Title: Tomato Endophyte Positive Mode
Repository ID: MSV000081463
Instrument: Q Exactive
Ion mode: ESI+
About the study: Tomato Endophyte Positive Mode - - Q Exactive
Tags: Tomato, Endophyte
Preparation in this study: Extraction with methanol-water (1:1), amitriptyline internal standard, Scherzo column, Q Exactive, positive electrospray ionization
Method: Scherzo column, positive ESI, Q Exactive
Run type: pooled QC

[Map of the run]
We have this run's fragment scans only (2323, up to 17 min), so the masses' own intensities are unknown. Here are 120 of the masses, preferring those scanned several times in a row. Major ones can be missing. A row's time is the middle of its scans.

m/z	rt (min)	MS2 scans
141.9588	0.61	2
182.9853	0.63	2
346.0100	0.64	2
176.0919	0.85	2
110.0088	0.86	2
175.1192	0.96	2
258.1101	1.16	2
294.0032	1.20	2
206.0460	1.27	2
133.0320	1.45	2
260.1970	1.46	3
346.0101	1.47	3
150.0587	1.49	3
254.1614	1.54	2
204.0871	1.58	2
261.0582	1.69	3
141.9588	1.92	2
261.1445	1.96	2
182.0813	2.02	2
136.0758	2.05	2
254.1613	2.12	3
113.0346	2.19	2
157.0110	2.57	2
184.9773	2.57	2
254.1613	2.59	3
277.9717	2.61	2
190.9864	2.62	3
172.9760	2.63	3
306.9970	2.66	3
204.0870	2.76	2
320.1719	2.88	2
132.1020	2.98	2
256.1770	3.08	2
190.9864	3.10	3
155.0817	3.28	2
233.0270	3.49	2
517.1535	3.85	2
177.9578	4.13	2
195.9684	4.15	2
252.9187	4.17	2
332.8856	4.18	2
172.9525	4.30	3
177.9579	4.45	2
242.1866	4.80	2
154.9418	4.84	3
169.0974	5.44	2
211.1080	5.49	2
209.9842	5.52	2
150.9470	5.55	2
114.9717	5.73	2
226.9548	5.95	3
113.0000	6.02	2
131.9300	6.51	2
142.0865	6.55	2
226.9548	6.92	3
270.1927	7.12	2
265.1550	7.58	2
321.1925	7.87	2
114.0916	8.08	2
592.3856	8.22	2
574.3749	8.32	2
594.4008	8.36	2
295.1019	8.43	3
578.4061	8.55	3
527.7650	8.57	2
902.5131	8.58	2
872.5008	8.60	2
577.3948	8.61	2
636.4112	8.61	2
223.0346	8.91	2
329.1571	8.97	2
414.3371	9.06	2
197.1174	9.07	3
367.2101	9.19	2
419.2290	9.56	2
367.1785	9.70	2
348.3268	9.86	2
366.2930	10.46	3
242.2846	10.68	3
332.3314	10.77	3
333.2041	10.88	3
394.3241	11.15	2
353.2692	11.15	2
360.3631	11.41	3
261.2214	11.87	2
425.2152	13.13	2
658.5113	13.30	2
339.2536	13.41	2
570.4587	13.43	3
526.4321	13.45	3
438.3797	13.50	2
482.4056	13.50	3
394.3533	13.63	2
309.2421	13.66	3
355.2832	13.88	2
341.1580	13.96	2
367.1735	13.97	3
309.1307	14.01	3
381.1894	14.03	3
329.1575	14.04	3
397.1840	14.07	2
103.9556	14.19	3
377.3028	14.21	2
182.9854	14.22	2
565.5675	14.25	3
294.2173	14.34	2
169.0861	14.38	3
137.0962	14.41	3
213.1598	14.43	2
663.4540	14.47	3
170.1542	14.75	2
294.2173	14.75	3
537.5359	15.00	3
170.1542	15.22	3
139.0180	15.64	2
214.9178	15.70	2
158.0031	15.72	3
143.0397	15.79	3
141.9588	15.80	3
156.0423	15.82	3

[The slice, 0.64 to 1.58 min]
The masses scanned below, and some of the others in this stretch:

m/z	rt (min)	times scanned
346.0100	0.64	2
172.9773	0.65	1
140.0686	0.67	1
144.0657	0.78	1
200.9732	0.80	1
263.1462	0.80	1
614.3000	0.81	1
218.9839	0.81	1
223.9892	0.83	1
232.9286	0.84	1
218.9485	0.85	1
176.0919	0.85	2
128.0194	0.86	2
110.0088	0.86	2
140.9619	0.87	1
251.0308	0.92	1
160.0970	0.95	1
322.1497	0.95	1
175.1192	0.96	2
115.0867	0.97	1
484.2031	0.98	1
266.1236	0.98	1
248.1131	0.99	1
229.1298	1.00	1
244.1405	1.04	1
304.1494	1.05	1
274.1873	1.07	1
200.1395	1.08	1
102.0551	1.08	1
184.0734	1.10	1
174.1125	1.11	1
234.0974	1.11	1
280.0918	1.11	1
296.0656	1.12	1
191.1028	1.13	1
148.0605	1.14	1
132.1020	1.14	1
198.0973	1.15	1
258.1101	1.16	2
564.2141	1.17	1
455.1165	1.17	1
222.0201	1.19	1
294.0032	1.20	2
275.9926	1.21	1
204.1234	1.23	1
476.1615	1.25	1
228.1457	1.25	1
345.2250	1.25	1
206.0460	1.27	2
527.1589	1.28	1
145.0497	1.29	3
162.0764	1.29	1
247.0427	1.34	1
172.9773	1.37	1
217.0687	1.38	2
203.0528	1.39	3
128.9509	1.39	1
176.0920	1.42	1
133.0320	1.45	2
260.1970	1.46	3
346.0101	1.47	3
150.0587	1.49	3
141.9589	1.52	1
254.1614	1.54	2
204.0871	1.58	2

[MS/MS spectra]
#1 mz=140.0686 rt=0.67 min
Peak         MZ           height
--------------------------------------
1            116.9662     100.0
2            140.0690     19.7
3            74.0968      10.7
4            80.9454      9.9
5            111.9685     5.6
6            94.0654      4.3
Likely inorganic or metal-containing ion. (p = 0.80)

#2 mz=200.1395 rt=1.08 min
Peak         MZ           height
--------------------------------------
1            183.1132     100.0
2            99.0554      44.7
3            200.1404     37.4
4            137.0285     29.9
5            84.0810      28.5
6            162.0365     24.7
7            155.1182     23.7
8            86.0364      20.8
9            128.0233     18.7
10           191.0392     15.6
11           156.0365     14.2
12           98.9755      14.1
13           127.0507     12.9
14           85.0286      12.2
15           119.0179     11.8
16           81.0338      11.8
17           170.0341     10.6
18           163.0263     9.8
Mass differences fit NH3 to 183.1132, CH3NO to 155.1182. Best ion formula, uncertain: C9H18N3O2+. (p = 0.77)

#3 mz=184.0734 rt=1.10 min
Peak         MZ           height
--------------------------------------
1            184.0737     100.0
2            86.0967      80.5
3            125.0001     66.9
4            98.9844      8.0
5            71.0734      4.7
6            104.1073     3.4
[M]+ of Phosphocholine (C5H15NO4P); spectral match. C[N+](C)(C)CCOP(=O)(O)O

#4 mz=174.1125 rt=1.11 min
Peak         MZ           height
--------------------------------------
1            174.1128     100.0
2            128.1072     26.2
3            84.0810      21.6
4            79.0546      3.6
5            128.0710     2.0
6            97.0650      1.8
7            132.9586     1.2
Peaks explained: 128.1072 C7H14NO+, 128.0710 C6H10NO2+, 84.0810 C5H10N+, 79.0546 C6H7+. Ion C8H16NO3+, likely [M+H]+ of C8H15NO3; structure open. (p = 0.97)

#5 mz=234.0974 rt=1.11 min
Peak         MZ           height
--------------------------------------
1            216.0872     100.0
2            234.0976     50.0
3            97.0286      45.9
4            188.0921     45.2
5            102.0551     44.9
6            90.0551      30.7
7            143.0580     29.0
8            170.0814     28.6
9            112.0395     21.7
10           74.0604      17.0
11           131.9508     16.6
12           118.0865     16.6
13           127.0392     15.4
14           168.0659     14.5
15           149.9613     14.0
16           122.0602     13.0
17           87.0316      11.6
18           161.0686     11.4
Composition C9H16NO6+; not identified further. (p = 1.00) Class: Carboxylic acids and derivatives.

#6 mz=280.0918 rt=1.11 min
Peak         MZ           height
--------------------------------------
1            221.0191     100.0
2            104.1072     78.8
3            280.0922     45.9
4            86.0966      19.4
Peaks explained: 221.0191 C5H11NaO6P+, 104.1072 C5H14NO+, 86.0966 C5H12N+. C8H20NO6P, seen as [M+Na]+; assigned to Glycero-3-phosphocholine, C[N+](C)(C)CCOP(=O)([O-])OCC(O)CO. (p = 0.98). Class: Glycerophospholipids.
Structure candidates for C8H20NO6P [M+Na]+, most likely first:
- Glycero-3-phosphocholine, C[N+](C)(C)CCOP(=O)([O-])OCC(O)CO (0.98)
- none of these (0.02)

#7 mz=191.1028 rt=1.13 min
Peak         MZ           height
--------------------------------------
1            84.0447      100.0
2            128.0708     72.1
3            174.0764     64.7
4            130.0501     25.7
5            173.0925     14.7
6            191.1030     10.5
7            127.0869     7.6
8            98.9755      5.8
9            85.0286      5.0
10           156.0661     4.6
Assigned ions: 128.0708 C6H10NO2+, 84.0447 C4H6NO+. Ion C7H15N2O4+, likely [M+H]+ of C7H14N2O4; structure open. (p = 0.99). Class: Carboxylic acids and derivatives.
Structure candidates for C7H14N2O4 [M+H]+, most likely first:
- n5-(2-hydroxyethyl)-l-glutamine, NC(CCC(=O)NCCO)C(=O)O (0.41)
- none of these (0.59)

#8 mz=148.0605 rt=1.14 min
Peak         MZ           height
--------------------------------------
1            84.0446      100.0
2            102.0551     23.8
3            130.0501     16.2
C5H9NO4, seen as [M+H]+; assigned to glutamic acid, NC(CCC(=O)O)C(=O)O. (p = 0.94). Class: Carboxylic acids and derivatives.
Structure candidates for C5H9NO4 [M+H]+, most likely first:
- glutamic acid, NC(CCC(=O)O)C(=O)O (0.94)
- none of these (0.06)

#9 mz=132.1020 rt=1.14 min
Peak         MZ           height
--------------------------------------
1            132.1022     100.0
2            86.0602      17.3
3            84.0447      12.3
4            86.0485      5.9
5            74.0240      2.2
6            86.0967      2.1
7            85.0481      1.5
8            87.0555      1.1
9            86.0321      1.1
Fragment formulas: 86.0602 C4H8NO+, 84.0447 C4H6NO+, 74.0240 C2H4NO2+. Ion C6H14NO2+, likely [M+H]+ of C6H13NO2; structure open. (p = 1.00).
Structure candidates for C6H13NO2 [M+H]+, most likely first:
- Leucine, CC(C)CC(N)C(=O)O (0.26)
- Isoleucine, CCC(C)C(N)C(=O)O (0.05)
- none of these (0.69)

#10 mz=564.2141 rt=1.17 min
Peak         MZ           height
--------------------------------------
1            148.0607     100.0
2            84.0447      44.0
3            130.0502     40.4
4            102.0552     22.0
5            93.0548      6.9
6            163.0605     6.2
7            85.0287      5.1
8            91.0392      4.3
Low-mass fragments fit 130.0502 C5H8NO3+, 102.0552 C4H8NO2+, 93.0548 C3H9O3+, 85.0287 C4H5O2+, 84.0447 C4H6NO+.

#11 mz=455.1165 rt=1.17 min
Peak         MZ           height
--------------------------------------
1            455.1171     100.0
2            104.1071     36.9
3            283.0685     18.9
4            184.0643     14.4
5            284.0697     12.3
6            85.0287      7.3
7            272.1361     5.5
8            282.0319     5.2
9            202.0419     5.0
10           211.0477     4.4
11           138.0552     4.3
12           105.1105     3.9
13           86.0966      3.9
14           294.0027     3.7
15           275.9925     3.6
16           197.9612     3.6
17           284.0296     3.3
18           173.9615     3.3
Reads as calcium adduct ion (CaC18H27N2O7S+). (p = 0.50)

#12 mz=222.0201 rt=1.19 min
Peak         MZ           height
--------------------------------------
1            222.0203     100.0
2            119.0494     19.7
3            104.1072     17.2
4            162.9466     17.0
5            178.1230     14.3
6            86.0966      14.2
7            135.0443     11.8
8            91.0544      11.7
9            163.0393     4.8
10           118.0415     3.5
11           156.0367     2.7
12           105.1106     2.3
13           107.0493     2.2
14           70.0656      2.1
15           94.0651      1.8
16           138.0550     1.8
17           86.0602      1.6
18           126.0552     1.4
Mass differences fit C3H9N to 162.9466. Best ion formula, uncertain: C5H13KNO4S+. A better scan would help confirm this.

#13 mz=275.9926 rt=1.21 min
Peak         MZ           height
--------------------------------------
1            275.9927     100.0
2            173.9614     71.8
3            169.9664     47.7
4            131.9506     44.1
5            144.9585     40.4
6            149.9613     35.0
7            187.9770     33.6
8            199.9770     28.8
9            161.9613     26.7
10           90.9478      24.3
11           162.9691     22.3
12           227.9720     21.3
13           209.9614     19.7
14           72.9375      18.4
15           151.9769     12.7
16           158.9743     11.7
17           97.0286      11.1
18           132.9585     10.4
Likely inorganic or metal-containing ion. (p = 0.80)

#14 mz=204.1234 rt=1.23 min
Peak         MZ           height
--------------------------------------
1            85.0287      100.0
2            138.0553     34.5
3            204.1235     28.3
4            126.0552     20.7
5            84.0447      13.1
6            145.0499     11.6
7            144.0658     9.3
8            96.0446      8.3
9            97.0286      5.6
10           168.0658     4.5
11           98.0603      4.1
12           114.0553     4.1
Mass differences fit C3H9N to 145.0499. [M]+ of C9H18NO4; a weak lead is Acetylcarnitine, CC(=O)OC(CC(=O)O)C[N+](C)(C)C or something close to it. (p = 0.57) Class: Fatty Acyls.

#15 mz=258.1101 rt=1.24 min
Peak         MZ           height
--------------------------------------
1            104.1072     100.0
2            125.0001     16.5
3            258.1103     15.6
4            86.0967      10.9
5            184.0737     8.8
Comes out with scan 6, and together they fit one molecule, C8H20NO6P, as [M+Na]+ there and [M+H]+ here. From this scan alone: Formula candidates: C8H21NO6P+ 0.64; C10H21KNO4+ 0.19; C13H17NNaO3+ 0.09. Under C8H21NO6P+: fragments: 184.0737 C5H15NO4P+, 125.0001 C2H6O4P+, 104.1072 C5H14NO+, 86.0967 C5H12N+. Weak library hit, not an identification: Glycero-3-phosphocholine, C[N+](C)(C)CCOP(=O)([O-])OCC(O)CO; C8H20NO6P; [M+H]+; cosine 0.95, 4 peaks.

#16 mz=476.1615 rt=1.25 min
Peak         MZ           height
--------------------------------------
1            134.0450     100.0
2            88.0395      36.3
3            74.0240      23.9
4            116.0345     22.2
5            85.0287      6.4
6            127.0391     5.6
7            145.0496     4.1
Best ion formula, uncertain: C16H30NO15+. Another ion of the same compound would help confirm this. (p = 0.53)

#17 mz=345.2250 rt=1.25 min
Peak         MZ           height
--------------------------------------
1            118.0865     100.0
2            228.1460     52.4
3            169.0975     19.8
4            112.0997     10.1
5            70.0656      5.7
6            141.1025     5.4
Ion C14H29N6O4+, likely [M+H]+ of C14H28N6O4; structure open. A better scan would help confirm this. (p = 0.80)

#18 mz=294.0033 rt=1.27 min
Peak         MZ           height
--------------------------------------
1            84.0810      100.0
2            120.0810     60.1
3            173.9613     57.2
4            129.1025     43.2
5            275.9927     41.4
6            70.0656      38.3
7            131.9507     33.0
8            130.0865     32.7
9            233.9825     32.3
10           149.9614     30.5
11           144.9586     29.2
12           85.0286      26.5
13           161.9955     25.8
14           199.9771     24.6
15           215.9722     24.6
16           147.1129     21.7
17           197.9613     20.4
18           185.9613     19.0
Likely inorganic or metal-containing ion. (p = 0.80)

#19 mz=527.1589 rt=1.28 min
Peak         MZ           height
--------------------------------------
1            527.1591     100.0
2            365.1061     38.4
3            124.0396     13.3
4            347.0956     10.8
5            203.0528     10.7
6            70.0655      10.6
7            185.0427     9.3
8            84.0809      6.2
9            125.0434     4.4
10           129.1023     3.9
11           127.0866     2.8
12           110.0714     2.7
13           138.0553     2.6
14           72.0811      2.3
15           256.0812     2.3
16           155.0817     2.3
Mass differences fit C6H10O5 to 365.1061, C6H12O6 to 347.0956, C12H20O10 to 203.0528. Low-mass fragments fit 138.0553 C7H8NO2+, 124.0396 C6H6NO2+, 110.0714 C5H8N3+, 84.0809 C5H10N+, 70.0655 C4H8N+.

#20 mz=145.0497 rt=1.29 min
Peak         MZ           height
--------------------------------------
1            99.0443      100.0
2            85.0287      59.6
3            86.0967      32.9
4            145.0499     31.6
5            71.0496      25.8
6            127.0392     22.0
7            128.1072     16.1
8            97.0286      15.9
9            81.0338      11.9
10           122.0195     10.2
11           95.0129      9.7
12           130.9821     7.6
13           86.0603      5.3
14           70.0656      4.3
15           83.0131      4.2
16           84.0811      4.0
Mass differences fit H2O to 127.0392, CH2O2 to 99.0443, C2H4O2 to 85.0287, C2H2O3 to 71.0496. Low-mass fragments fit 127.0392 C6H7O3+, 99.0443 C5H7O2+, 97.0286 C5H5O2+, 85.0287 C4H5O2+, 71.0496 C4H7O+.

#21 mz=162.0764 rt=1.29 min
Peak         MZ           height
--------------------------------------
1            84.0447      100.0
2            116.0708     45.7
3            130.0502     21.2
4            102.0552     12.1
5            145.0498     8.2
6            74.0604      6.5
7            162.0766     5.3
[M+H]+ of Glutamic acid gamma methyl ester (C6H11NO4); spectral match. COC(=O)CCC(N)C(=O)O

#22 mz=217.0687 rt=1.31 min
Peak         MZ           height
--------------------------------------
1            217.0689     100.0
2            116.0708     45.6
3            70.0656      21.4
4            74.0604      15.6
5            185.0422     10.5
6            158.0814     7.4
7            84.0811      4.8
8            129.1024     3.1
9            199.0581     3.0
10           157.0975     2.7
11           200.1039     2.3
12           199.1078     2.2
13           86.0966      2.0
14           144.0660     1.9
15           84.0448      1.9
Mass differences fit CH4O to 185.0422. Low-mass fragments fit 74.0604 C3H8NO+, 70.0656 C4H8N+.

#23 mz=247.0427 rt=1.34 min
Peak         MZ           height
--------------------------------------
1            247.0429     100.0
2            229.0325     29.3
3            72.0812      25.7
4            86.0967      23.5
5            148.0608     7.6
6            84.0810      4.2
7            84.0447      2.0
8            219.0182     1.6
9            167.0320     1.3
Mass differences fit H2O to 229.0325. Low-mass fragments fit 84.0447 C4H6NO+. Formula candidates: C5H15N2O5S2+ 0.24.

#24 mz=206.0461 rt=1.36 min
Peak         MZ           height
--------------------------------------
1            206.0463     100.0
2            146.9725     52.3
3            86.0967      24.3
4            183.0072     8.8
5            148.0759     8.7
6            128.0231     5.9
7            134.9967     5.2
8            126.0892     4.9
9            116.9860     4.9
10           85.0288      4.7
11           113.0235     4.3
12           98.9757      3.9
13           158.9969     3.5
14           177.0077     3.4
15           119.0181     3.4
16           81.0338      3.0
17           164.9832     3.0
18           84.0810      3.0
Mass differences fit C3H9N to 146.9725. Fragment formulas: 146.9725 C2H4NaO4S+, 126.0892 C5H13NNaO+, 86.0967 C5H12N+. Tentatively choline sulfate, C[N+](C)(C)CCOS(=O)(=O)[O-] (C5H13NO4S, [M+Na]+). (p = 0.63).
Structure candidates for C5H13NO4S [M+Na]+, most likely first:
- choline sulfate, C[N+](C)(C)CCOS(=O)(=O)[O-] (0.63)
- none of these (0.37)

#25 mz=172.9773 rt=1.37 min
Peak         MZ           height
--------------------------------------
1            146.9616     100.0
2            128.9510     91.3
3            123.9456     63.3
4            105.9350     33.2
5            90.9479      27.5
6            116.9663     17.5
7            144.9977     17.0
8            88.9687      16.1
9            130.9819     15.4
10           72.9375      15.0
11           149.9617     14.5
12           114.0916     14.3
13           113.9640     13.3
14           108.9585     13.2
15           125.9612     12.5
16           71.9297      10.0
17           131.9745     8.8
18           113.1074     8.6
Likely inorganic or metal-containing ion. (p = 0.80)

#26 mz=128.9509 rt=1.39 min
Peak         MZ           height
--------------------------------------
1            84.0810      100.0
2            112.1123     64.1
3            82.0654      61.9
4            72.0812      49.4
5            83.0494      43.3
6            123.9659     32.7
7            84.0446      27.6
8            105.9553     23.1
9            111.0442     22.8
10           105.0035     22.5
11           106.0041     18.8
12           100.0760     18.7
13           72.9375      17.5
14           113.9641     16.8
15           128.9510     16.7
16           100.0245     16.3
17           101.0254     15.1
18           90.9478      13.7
Unassigned.

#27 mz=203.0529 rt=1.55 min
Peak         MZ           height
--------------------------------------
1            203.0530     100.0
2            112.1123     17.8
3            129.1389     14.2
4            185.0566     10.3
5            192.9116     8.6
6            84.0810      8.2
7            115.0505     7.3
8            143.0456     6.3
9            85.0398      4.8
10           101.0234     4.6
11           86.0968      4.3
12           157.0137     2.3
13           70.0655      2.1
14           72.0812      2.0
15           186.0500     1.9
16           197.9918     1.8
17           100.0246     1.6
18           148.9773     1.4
Low-mass fragments fit 157.0137 C6H5O5+, 143.0456 C5H7N2O3+, 85.0398 C3H5N2O+.

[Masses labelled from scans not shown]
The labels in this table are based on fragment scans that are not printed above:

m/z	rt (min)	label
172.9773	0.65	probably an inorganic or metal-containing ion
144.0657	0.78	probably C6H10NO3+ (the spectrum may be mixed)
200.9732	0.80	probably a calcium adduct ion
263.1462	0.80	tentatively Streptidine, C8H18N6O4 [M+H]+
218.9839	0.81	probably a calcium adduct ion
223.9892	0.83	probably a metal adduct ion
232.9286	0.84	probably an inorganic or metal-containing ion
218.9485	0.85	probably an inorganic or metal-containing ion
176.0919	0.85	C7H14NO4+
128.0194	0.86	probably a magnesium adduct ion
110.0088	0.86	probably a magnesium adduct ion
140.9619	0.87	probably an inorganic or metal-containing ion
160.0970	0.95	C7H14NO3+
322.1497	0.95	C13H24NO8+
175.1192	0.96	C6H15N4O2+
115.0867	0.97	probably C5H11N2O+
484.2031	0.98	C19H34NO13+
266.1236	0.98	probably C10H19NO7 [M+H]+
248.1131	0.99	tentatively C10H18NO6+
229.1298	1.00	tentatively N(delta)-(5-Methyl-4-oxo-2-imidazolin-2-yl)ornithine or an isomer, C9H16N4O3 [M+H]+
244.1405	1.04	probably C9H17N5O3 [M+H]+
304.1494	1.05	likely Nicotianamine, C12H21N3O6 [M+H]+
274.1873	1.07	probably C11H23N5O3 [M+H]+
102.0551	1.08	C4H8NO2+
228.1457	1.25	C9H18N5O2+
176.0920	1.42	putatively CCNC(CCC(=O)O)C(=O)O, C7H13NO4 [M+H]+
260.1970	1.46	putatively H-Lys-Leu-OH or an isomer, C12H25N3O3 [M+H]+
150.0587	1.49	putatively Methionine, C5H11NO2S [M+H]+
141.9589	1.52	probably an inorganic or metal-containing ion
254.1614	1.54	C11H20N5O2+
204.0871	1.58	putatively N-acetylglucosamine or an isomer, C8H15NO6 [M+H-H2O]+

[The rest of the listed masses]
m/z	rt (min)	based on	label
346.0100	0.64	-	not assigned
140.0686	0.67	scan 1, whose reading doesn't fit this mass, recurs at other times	not assigned (perhaps background, or a peak's tail)
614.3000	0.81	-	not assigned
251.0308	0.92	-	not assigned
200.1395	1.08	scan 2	tentatively C9H18N3O2+
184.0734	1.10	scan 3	putatively Phosphocholine, C5H15NO4P [M]+
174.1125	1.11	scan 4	probably C8H15NO3 [M+H]+
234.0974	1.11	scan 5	C9H16NO6+
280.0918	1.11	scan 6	Glycero-3-phosphocholine, C8H20NO6P [M+Na]+
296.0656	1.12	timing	probably [M+K]+ of the molecule that gives 280.0918 (Glycero-3-phosphocholine)
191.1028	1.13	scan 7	probably C7H14N2O4 [M+H]+
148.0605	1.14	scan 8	glutamic acid, C5H9NO4 [M+H]+
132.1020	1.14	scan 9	probably C6H13NO2 [M+H]+
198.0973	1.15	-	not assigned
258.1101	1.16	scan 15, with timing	probably [M+H]+ of the molecule that gives 280.0918 (Glycero-3-phosphocholine)
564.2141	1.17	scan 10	not assigned
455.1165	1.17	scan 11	probably a calcium adduct ion
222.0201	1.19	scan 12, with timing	probably [M+K]+ of the molecule that gives 206.0460 (tentatively choline sulfate)
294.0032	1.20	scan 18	probably an inorganic or metal-containing ion
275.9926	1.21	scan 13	probably an inorganic or metal-containing ion
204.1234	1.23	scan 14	tentatively Acetylcarnitine or an isomer, C9H18NO4 [M]+
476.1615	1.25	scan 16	tentatively C16H30NO15+
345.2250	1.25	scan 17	probably C14H28N6O4 [M+H]+
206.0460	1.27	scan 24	tentatively choline sulfate, C5H13NO4S [M+Na]+
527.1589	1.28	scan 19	not assigned
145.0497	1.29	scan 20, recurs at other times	not assigned (perhaps background, or a peak's tail)
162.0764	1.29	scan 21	putatively Glutamic acid gamma methyl ester, C6H11NO4 [M+H]+
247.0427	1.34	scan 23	not assigned
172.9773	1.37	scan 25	probably an inorganic or metal-containing ion
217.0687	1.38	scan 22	not assigned
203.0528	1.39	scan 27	not assigned
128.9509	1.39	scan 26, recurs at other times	not assigned (perhaps background, or a peak's tail)
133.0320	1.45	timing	probably [M+H-NH3]+ of the molecule that gives 150.0587 (putatively Methionine)
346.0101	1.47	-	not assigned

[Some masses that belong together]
- At 1.11 min, 3 masses probably come from one molecule, Glycero-3-phosphocholine (C8H20NO6P): 280.0918 [M+Na]+, 258.1101 [M+H]+ and 296.0656 [M+K]+.
- At 1.27 min, 2 masses probably come from one molecule, tentatively choline sulfate (C5H13NO4S): 206.0460 [M+Na]+ and 222.0201 [M+K]+.
- At 1.49 min, 2 masses probably come from one molecule, putatively Methionine (C5H11NO2S): 150.0587 [M+H]+ and 133.0320 [M+H-NH3]+.